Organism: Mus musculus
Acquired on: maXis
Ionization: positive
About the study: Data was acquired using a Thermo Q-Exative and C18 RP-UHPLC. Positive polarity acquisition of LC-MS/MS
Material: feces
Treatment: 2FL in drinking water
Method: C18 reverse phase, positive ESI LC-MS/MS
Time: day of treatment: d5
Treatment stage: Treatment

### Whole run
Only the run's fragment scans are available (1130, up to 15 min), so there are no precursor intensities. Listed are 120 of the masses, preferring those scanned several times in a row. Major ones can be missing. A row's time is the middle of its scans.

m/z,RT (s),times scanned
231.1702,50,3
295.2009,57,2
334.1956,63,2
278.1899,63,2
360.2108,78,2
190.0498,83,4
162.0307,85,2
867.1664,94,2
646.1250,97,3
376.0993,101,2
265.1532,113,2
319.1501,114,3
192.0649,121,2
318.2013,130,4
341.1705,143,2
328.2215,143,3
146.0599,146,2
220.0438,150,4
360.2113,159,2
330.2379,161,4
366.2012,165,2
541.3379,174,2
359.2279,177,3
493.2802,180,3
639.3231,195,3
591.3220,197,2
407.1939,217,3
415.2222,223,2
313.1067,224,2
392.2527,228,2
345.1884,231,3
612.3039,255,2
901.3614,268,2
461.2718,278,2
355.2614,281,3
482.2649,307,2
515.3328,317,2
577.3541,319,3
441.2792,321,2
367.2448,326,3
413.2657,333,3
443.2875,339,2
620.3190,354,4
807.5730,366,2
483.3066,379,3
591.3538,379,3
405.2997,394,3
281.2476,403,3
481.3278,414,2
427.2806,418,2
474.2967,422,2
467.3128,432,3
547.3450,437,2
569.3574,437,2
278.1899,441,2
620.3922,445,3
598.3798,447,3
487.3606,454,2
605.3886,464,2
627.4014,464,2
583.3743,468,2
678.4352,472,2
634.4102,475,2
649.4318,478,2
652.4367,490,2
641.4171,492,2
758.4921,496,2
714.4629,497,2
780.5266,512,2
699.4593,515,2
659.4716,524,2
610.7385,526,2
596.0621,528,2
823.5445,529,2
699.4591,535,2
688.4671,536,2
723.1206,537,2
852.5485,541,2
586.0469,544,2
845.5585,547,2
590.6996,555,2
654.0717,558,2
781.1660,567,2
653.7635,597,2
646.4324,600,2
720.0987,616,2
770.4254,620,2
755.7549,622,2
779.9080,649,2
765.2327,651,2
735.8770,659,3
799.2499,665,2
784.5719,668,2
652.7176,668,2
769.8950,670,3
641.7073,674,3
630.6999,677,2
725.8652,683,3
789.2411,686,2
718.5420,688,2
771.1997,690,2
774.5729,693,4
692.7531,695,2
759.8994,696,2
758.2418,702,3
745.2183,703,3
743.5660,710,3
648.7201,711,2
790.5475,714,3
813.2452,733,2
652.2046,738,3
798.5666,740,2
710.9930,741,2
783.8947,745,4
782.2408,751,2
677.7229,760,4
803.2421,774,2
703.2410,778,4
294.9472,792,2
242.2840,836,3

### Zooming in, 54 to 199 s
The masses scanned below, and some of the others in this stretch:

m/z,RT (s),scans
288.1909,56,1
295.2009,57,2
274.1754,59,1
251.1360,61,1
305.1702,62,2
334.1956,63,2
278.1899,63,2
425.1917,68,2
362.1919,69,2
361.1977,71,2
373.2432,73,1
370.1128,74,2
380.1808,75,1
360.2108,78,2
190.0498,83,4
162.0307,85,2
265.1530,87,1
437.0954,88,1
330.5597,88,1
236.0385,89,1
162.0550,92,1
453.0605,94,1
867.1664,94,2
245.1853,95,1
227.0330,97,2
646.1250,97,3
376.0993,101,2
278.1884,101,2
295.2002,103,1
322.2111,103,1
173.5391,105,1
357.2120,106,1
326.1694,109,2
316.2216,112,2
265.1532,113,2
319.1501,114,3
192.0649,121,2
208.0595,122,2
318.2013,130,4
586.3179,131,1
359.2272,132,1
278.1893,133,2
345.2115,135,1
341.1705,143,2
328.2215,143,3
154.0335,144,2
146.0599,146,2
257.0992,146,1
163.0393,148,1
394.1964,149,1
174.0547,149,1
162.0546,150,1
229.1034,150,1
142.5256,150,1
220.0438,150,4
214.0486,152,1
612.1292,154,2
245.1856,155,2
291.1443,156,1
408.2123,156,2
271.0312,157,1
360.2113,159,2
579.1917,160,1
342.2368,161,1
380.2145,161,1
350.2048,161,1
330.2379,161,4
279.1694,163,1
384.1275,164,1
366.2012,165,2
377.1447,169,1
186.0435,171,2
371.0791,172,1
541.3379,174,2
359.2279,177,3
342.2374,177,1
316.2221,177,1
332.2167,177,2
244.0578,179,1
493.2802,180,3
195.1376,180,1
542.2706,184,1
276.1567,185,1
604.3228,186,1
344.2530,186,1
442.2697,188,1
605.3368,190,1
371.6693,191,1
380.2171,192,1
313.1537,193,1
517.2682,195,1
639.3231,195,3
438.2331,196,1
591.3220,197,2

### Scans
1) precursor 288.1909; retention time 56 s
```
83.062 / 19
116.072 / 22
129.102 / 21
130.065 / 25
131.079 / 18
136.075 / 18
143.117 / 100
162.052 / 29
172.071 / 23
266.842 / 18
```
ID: Unassigned.

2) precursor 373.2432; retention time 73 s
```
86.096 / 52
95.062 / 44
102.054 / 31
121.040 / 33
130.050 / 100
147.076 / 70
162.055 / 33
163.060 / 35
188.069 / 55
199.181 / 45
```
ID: Small ions: 147.076 C5H11N2O3+, 130.050 C5H8NO3+, 102.054 C4H8NO2+, 86.096 C5H12N+. Commonly read as 86.096 (leucine or isoleucine immonium), though other structures fit.

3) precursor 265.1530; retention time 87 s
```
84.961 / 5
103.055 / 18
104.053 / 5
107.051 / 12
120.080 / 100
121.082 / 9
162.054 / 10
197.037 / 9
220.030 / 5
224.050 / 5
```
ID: Ion C14H21N2O3+, likely [M+H]+ of C14H20N2O3; structure open. Class: Carboxylic acids and derivatives.
Annotated peaks:
- 103.055: C8H7+
- 120.080: C8H10N+
- 162.054: C9H8NO2+

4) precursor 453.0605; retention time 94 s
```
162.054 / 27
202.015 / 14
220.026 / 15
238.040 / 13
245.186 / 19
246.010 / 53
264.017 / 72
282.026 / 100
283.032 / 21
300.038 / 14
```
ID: Tentative formulas, best first: C18H17N2O10S+ 0.28.

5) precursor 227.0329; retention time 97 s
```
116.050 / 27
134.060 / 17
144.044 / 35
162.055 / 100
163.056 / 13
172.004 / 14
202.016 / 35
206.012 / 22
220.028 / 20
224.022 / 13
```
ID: No annotation.

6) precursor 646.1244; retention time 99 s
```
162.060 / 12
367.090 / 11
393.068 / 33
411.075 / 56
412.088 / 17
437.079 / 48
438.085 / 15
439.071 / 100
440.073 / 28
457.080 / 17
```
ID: Tentative composition C26H25N9NaO6S2+.

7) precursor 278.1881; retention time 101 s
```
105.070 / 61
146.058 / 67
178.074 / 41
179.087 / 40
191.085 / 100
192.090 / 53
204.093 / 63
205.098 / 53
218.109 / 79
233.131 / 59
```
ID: Tentative composition C20H24N+. Some main peaks are unassigned, so the spectrum may be mixed.

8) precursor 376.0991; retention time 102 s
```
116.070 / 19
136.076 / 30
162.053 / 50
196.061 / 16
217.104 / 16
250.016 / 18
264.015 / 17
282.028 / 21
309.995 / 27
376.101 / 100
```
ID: Small ions: 116.070 C5H10NO2+.

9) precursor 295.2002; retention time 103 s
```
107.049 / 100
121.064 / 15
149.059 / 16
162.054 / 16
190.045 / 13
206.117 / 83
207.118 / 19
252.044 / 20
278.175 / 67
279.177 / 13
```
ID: Tentative composition C16H27N2O3+.
Annotated peaks:
- 107.049: C7H7O+
- 121.064: C8H9O+
- 149.059: C9H9O2+
- 162.054: C9H8NO2+
- 206.117: C12H16NO2+
- 278.175: C16H24NO3+

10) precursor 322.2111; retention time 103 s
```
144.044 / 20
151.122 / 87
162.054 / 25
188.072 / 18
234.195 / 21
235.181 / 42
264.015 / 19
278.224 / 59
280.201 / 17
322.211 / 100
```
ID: Ion C17H28N3O3+, likely [M+H]+ of C17H27N3O3; structure open. This scan alone may not settle the call.
Annotated peaks:
- 144.044: C9H6NO+
- 151.122: C9H15N2+
- 162.054: C9H8NO2+
- 234.195: C14H24N3+
- 235.181: C14H23N2O+
- 278.224: C16H28N3O+
- 280.201: C15H26N3O2+
- 322.211: C17H28N3O3+ precursor

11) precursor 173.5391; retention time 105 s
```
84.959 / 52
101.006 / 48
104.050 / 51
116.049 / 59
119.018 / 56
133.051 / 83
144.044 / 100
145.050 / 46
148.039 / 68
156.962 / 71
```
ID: No confident match or formula.

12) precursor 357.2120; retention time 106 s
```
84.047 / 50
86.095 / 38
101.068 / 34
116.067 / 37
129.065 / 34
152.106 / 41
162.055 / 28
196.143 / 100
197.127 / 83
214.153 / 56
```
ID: Tentative composition C16H29N4O5+. This scan alone may not settle the call.

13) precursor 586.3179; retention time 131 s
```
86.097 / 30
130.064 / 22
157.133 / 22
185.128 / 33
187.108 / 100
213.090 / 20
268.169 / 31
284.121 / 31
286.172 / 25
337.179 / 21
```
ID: Ion C25H44N7O9+, likely [M+H]+ of C25H43N7O9; structure open. This scan alone may not settle the call.
Annotated peaks:
- 86.097: C5H12N+
- 130.064: C9H8N+
- 157.133: C8H17N2O+
- 185.128: C9H17N2O2+
- 187.108: C8H15N2O3+
- 268.169: C18H22NO+
- 284.121: C7H18N5O7+
- 286.172: C8H24N5O6+

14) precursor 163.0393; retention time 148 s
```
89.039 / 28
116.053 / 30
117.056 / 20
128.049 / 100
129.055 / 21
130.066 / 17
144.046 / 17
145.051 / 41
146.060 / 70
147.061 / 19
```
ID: Ion formula C9H7O3+; adduct and structure open. Some main peaks are unassigned, so the spectrum may be mixed.

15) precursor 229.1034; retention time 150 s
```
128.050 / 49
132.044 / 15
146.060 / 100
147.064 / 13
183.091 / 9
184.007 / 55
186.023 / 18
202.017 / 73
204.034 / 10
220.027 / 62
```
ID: Probably not a sample metabolite as such: calcium adduct ion, CaC9H21N2S+.

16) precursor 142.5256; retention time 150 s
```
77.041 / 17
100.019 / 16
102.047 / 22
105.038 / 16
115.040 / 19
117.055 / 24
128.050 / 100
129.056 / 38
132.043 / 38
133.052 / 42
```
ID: Not annotated.

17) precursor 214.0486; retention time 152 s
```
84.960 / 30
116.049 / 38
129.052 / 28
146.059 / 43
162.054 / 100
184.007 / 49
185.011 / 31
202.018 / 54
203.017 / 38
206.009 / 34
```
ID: Not annotated.

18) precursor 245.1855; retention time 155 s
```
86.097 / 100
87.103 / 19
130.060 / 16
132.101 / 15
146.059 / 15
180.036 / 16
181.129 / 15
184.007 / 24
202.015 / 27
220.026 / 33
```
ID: Tentative composition C12H25N2O3+. This scan alone may not settle the call. Some main peaks are unassigned, so the spectrum may be mixed.

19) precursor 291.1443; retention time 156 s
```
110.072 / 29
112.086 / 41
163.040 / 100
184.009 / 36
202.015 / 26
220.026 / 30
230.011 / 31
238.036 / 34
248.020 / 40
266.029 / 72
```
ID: Tentative composition C14H19N4O3+. This scan alone may not settle the call. Some main peaks are unassigned, so the spectrum may be mixed.

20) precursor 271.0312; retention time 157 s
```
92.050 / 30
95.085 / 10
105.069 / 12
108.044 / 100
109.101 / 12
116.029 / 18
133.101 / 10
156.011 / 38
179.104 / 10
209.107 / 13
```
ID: [M+H]+ of C9H10N4O2S2, probably sulfamethizole, Cc1nnc(NS(=O)(=O)c2ccc(N)cc2)s1. Class: Benzene and substituted derivatives.
Structure candidates for C9H10N4O2S2 [M+H]+, most likely first:
- sulfamethizole, Cc1nnc(NS(=O)(=O)c2ccc(N)cc2)s1, p=0.79
- Cc1nsc(NS(=O)(=O)c2ccc(N)cc2)n1, p=0.03
- other, p=0.18
Annotated peaks:
- 92.050: C6H6N+ from *c1ccc(N)cc1
- 95.085: C7H11+
- 108.044: C6H6NO+
- 156.011: C6H6NO2S+ from *S(=O)(=O)c1ccc(N)cc1

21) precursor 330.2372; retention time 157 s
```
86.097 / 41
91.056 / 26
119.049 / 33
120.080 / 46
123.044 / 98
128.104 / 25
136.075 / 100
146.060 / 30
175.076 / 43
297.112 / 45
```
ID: Tentative composition C16H32N3O4+. This scan alone may not settle the call.
Annotated peaks:
- 86.097: C5H12N+
- 119.049: C8H7O+
- 120.080: C8H10N+
- 123.044: C7H7O2+
- 136.075: C8H10NO+
- 146.060: C9H8NO+
- 175.076: C11H11O2+

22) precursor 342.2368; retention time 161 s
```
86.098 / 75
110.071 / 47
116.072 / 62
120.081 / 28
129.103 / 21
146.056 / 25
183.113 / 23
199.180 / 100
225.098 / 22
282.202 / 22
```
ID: Tentative composition C17H32N3O4+. This scan alone may not settle the call.
Structure candidates for C17H31N3O4 [M+H]+, most likely first:
- Ile-Leu-Pro, CCC(C)C(N)C(=O)NC(CC(C)C)C(=O)N1CCCC1C(=O)O, p=0.12
- Leu-Ile-Pro, CCC(C)C(NC(=O)C(N)CC(C)C)C(=O)N1CCCC1C(=O)O, p=0.11
- Ile-Ile-Pro, CCC(C)C(N)C(=O)NC(C(=O)N1CCCC1C(=O)O)C(C)CC, p=0.10
- Leu-Leu-Pro, CC(C)CC(N)C(=O)NC(CC(C)C)C(=O)N1CCCC1C(=O)O, p=0.10
- other, p=0.57
Annotated peaks:
- 110.071: C5H8N3+
- 116.072: C5H10NO2+
- 120.081: C8H10N+
- 129.103: C6H13N2O+
- 146.056: C4H8N3O3+
- 183.113: C9H15N2O2+
- 199.180: C11H23N2O+

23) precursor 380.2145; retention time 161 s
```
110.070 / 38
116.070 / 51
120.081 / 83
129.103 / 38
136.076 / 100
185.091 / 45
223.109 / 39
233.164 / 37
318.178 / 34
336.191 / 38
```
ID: Small ions: 120.081 C8H10N+, 116.070 C5H10NO2+. Commonly read as 120.081 (phenylalanine immonium), though other structures fit.

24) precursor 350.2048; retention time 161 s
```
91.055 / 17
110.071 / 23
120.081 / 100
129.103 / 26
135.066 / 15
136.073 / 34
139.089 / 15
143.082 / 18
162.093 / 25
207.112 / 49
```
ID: Ion C16H29N3NaO4+, likely [M+Na]+ of C16H29N3O4; structure open. Another ion of the same compound would help confirm this.
Annotated peaks:
- 91.055: C7H7+
- 110.071: C5H8N3+
- 120.081: C8H10N+
- 129.103: C6H13N2O+
- 135.066: C5H11O4+

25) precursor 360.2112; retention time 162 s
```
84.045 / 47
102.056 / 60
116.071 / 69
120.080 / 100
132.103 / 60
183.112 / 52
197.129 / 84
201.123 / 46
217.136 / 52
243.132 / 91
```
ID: Ion C16H30N3O6+, likely [M+H]+ of C16H29N3O6; structure open.
Annotated peaks:
- 84.045: C4H6NO+
- 102.056: C4H8NO2+
- 116.071: C5H10NO2+
- 120.080: C8H10N+
- 132.103: C6H14NO2+
- 183.112: C9H15N2O2+
- 197.129: C10H17N2O2+
- 201.123: C9H17N2O3+
- 243.132: C11H19N2O4+

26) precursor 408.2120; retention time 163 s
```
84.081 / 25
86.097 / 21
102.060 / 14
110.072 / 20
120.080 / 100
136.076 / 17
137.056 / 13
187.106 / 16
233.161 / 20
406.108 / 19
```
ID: Ion C20H30N3O6+, likely [M+H]+ of C20H29N3O6; structure open. This scan alone may not settle the call.
Structure candidates for C20H29N3O6 [M+H]+, most likely first:
- Phe-Ile-Glu, CCC(C)C(NC(=O)C(N)Cc1ccccc1)C(=O)NC(CCC(=O)O)C(=O)O, p=0.15
- Phe-Glu-Ile, CCC(C)C(NC(=O)C(CCC(=O)O)NC(=O)C(N)Cc1ccccc1)C(=O)O, p=0.07
- Phe-Leu-Glu, CC(C)CC(NC(=O)C(N)Cc1ccccc1)C(=O)NC(CCC(=O)O)C(=O)O, p=0.07
- Ile-Phe-Glu, CCC(C)C(N)C(=O)NC(Cc1ccccc1)C(=O)NC(CCC(=O)O)C(=O)O, p=0.03
- other, p=0.68
Annotated peaks:
- 84.081: C5H10N+
- 86.097: C5H12N+
- 110.072: C5H8N3+
- 120.080: C8H10N+
- 136.076: C8H10NO+
- 137.056: C3H9N2O4+

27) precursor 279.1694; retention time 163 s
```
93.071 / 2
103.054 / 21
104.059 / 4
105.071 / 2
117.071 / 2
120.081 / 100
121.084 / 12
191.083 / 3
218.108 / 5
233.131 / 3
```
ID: [M+H]+ of C15H22N2O3; a weak lead is 2-[[(2S)-2-amino-3-phenylpropanoyl]amino]hexanoic acid, CCCCC(NC(=O)C(N)Cc1ccccc1)C(=O)O or something close to it. Class: Carboxylic acids and derivatives.
Annotated peaks:
- 103.054: C8H7+
- 120.081: C8H10N+

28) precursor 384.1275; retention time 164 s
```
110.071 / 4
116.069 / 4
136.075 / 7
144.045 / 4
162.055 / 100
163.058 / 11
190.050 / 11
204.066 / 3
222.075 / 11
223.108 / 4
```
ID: Tentative composition C17H22NO9+.
Annotated peaks:
- 136.075: C8H10NO+
- 162.055: C9H8NO2+
- 190.050: C10H8NO3+
- 222.075: C11H12NO4+

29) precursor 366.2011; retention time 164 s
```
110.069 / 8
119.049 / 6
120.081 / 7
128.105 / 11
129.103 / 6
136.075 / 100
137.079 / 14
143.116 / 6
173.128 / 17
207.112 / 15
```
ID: Ion C18H28N3O5+, likely [M+H]+ of C18H27N3O5; structure open.
Structure candidates for C18H27N3O5 [M+H]+, most likely first:
- Ala-Tyr-Leu, CC(C)CC(NC(=O)C(Cc1ccc(O)cc1)NC(=O)C(C)N)C(=O)O, p=0.05
- Ala-Tyr-Ile, CCC(C)C(NC(=O)C(Cc1ccc(O)cc1)NC(=O)C(C)N)C(=O)O, p=0.04
- Tyr-Ala-Leu, CC(C)CC(NC(=O)C(C)NC(=O)C(N)Cc1ccc(O)cc1)C(=O)O, p=0.04
- other, p=0.87
Annotated peaks:
- 119.049: C8H7O+
- 120.081: C8H10N+
- 129.103: C6H13N2O+
- 136.075: C8H10NO+
- 173.128: C8H17N2O2+
- 207.112: C11H15N2O2+

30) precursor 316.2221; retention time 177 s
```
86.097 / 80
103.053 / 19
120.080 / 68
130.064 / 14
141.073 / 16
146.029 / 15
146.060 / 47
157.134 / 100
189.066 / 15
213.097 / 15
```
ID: Small ions: 86.097 C5H12N+. Commonly read as 86.097 (leucine or isoleucine immonium), though other structures fit.

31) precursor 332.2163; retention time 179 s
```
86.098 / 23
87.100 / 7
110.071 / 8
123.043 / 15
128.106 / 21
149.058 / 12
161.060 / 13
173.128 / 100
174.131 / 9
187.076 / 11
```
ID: Tentative composition C15H30N3O5+. This scan alone may not settle the call.
Structure candidates for C15H29N3O5 [M+H]+, most likely first:
- Ser-Leu-Leu, CC(C)CC(NC(=O)C(CC(C)C)NC(=O)C(N)CO)C(=O)O, p=0.11
- Ser-Ile-Ile, CCC(C)C(NC(=O)C(NC(=O)C(N)CO)C(C)CC)C(=O)O, p=0.09
- Ser-Ile-Leu, CCC(C)C(NC(=O)C(N)CO)C(=O)NC(CC(C)C)C(=O)O, p=0.05
- Thr-Val-Ile, CCC(C)C(NC(=O)C(NC(=O)C(N)C(C)O)C(C)C)C(=O)O, p=0.05
- Ser-Leu-Ile, CCC(C)C(NC(=O)C(CC(C)C)NC(=O)C(N)CO)C(=O)O, p=0.04
- other, p=0.66
Annotated peaks:
- 86.098: C5H12N+
- 110.071: C5H8N3+
- 123.043: C7H7O2+
- 128.106: C7H14NO+
- 161.060: C10H9O2+
- 173.128: C8H17N2O2+

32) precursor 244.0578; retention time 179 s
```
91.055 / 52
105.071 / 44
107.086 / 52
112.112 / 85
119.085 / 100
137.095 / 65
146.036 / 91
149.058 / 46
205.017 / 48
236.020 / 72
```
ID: Tentative composition C11H11NNaO4+. Another ion of the same compound would help confirm this.

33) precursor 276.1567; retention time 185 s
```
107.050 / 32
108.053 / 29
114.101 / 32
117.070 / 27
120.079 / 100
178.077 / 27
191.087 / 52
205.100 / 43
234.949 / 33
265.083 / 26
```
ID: No confident match or formula.

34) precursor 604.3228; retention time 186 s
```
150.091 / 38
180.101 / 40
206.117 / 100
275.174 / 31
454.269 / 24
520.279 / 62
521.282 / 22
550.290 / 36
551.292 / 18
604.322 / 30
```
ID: Mass differences fit 3 H2O to 550.290. Tentative formulas, best first: C31H46N3O9+ 0.17.

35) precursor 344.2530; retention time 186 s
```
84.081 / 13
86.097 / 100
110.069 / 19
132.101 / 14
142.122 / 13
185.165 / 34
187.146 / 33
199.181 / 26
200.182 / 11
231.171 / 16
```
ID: Tentative composition C17H34N3O4+.
Structure candidates for C17H33N3O4 [M+H]+, most likely first:
- Ile-Ile-Val, CCC(C)C(N)C(=O)NC(C(=O)NC(C(=O)O)C(C)C)C(C)CC, p=0.06
- Leu-Val-Leu, CC(C)CC(N)C(=O)NC(C(=O)NC(CC(C)C)C(=O)O)C(C)C, p=0.05
- Leu-Ile-Val, CCC(C)C(NC(=O)C(N)CC(C)C)C(=O)NC(C(=O)O)C(C)C, p=0.05
- other, p=0.84
Annotated peaks:
- 84.081: C5H10N+
- 86.097: C5H12N+
- 132.101: C6H14NO2+
- 142.122: C8H16NO+
- 185.165: C10H21N2O+
- 199.181: C11H23N2O+
- 231.171: C11H23N2O3+

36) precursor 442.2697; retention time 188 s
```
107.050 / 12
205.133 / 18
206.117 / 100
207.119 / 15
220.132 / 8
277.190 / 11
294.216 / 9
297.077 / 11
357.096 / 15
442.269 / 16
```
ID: Tentative composition C25H36N3O4+.
Structure candidates for C25H35N3O4 [M+H]+, most likely first:
- NCCCCN(CCCNC(=O)CCc1ccc(O)cc1)C(=O)CCc1ccc(O)cc1 (in silico), p=0.12
- O=C(CCc1ccc(O)cc1)NCCCCNCCCNC(=O)CCc1ccc(O)cc1 (in silico), p=0.03
- other, p=0.85
Annotated peaks:
- 107.050: C7H7O+
- 205.133: C12H17N2O+
- 206.117: C12H16NO2+
- 220.132: C13H18NO2+
- 277.190: C16H25N2O2+
- 294.216: C16H28N3O2+
- 442.269: C25H36N3O4+ precursor

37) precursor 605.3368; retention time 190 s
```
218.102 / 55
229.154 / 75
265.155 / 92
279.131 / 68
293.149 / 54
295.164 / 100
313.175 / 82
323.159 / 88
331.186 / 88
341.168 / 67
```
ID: Ion C27H49N4O11+, likely [M+H]+ of C27H48N4O11; structure open. Class: Carboxylic acids and derivatives.
Annotated peaks:
- 218.102: C9H16NO5+
- 229.154: C11H21N2O3+
- 265.155: C14H21N2O3+
- 293.149: C15H21N2O4+
- 295.164: C15H23N2O4+
- 313.175: C15H25N2O5+
- 323.159: C16H23N2O5+
- 331.186: C15H27N2O6+

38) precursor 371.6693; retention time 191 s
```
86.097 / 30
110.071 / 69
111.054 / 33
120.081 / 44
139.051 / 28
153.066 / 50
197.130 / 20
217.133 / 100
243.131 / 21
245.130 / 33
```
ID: Small ions: 120.081 C8H10N+, 86.097 C5H12N+. Commonly read as 120.081 (phenylalanine immonium), 86.097 (leucine or isoleucine immonium), though other structures fit.

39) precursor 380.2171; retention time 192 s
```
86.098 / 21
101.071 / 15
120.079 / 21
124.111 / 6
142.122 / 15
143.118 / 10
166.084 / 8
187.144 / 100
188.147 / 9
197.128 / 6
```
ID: [M+H]+ of C19H29N3O5; a weak lead is Thr-Ile-Phe, CCC(C)C(NC(=O)C(N)C(C)O)C(=O)NC(Cc1ccccc1)C(=O)O or something close to it. Class: Polypeptides.
Structure candidates for C19H29N3O5 [M+H]+, most likely first:
- Thr-Ile-Phe, CCC(C)C(NC(=O)C(N)C(C)O)C(=O)NC(Cc1ccccc1)C(=O)O, p=0.08
- Ile-Thr-Phe, CCC(C)C(N)C(=O)NC(C(=O)NC(Cc1ccccc1)C(=O)O)C(C)O, p=0.05
- Leu-Thr-Phe, CC(C)CC(N)C(=O)NC(C(=O)NC(Cc1ccccc1)C(=O)O)C(C)O, p=0.04
- Thr-Leu-Phe, CC(C)CC(NC(=O)C(N)C(C)O)C(=O)NC(Cc1ccccc1)C(=O)O, p=0.04
- other, p=0.79
Annotated peaks:
- 101.071: C4H9N2O+
- 124.111: C8H14N+
- 142.122: C8H16NO+
- 143.118: C7H15N2O+
- 187.144: C9H19N2O2+
- 197.128: C10H17N2O2+

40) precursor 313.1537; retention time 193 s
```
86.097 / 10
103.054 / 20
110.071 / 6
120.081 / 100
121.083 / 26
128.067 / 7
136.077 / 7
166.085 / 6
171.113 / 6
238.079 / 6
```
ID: [M+H]+ of C18H20N2O3; a weak lead is Phe-Phe, NC(Cc1ccccc1)C(=O)NC(Cc1ccccc1)C(=O)O or something close to it. Class: Carboxylic acids and derivatives.
Annotated peaks:
- 86.097: C5H12N+
- 103.054: C8H7+
- 120.081: C8H10N+
- 136.077: C8H10NO+
- 171.113: C8H15N2O2+

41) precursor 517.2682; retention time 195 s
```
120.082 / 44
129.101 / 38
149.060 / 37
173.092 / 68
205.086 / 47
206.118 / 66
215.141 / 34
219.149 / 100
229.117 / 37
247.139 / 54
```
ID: Not annotated.

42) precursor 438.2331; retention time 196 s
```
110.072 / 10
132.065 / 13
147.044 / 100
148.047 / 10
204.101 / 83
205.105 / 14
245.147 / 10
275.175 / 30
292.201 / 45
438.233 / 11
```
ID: Small ions: 132.065 C5H10NO3+.

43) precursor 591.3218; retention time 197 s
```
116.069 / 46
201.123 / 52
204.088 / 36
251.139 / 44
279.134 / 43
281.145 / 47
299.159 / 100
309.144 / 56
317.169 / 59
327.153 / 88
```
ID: Ion C26H47N4O11+, likely [M+H]+ of C26H46N4O11; structure open.
Annotated peaks:
- 201.123: C9H17N2O3+
- 204.088: C8H14NO5+
- 251.139: C13H19N2O3+
- 279.134: C14H19N2O4+
- 281.145: C9H21N4O6+
- 299.159: C14H23N2O5+
- 309.144: C15H21N2O5+
- 317.169: C14H25N2O6+

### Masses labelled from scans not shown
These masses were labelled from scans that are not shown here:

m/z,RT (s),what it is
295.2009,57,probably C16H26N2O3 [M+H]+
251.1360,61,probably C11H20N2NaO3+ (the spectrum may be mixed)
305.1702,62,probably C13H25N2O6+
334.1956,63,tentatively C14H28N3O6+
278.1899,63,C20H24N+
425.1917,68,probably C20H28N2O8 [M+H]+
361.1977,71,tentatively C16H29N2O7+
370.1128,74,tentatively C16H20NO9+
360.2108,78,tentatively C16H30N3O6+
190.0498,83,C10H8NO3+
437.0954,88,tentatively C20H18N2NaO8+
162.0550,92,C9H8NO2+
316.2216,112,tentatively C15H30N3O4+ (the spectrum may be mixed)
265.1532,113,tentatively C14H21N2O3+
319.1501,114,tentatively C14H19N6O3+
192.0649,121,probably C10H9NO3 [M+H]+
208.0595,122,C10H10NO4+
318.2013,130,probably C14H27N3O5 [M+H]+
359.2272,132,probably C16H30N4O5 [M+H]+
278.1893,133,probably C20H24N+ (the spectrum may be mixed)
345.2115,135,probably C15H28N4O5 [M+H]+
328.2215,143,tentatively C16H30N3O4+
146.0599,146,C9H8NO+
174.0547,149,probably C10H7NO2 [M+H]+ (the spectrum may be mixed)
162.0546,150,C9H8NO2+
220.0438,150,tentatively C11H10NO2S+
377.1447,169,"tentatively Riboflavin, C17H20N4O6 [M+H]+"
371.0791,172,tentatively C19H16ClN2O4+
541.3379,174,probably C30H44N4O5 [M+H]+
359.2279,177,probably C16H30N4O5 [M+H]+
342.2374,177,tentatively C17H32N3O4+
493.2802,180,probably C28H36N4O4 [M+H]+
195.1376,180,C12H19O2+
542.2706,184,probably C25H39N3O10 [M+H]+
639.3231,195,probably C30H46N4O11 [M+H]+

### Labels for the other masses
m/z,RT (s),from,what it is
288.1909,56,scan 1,not assigned
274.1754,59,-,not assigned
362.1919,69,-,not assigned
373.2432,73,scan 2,not assigned
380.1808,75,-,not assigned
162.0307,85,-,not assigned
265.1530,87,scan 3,probably C14H20N2O3 [M+H]+
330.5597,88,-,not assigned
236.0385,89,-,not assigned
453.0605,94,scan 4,not assigned
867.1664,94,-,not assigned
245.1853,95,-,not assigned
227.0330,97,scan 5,not assigned
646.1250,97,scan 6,tentatively C26H25N9NaO6S2+
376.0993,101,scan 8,not assigned
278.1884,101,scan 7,tentatively C20H24N+ (the spectrum may be mixed)
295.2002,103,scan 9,tentatively C16H27N2O3+
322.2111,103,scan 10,probably C17H27N3O3 [M+H]+
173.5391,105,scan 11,not assigned
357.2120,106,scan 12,tentatively C16H29N4O5+
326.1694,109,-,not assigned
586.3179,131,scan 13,probably C25H43N7O9 [M+H]+
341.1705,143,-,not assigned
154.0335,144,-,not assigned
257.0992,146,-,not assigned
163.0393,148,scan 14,probably C9H7O3+ (the spectrum may be mixed)
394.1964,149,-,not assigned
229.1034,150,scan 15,probably a calcium adduct ion
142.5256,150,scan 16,not assigned
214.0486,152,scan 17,not assigned
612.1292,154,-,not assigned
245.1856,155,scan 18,tentatively C12H25N2O3+ (the spectrum may be mixed)
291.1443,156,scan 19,tentatively C14H19N4O3+ (the spectrum may be mixed)
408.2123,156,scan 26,probably C20H29N3O6 [M+H]+
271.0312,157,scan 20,"likely sulfamethizole, C9H10N4O2S2 [M+H]+, often an added standard"
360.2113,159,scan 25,probably C16H29N3O6 [M+H]+
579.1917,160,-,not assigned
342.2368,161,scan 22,tentatively C17H32N3O4+
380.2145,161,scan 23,not assigned
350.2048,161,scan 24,probably C16H29N3O4 [M+Na]+
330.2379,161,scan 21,tentatively C16H32N3O4+
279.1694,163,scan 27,"tentatively 2-[[(2S)-2-amino-3-phenylpropanoyl]amino]hexanoic acid or an isomer, C15H22N2O3 [M+H]+"
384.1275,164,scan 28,tentatively C17H22NO9+
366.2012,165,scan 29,probably C18H27N3O5 [M+H]+
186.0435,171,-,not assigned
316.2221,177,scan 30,not assigned
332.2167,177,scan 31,tentatively C15H30N3O5+
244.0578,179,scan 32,tentatively C11H11NNaO4+
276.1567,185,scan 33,not assigned
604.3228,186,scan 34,not assigned
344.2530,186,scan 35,tentatively C17H34N3O4+
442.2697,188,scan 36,tentatively C25H36N3O4+
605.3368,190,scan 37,probably C27H48N4O11 [M+H]+
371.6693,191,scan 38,not assigned
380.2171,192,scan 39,"tentatively Thr-Ile-Phe or an isomer, C19H29N3O5 [M+H]+"
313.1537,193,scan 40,"tentatively Phe-Phe or an isomer, C18H20N2O3 [M+H]+"
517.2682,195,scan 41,not assigned
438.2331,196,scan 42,not assigned
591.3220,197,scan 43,probably C26H46N4O11 [M+H]+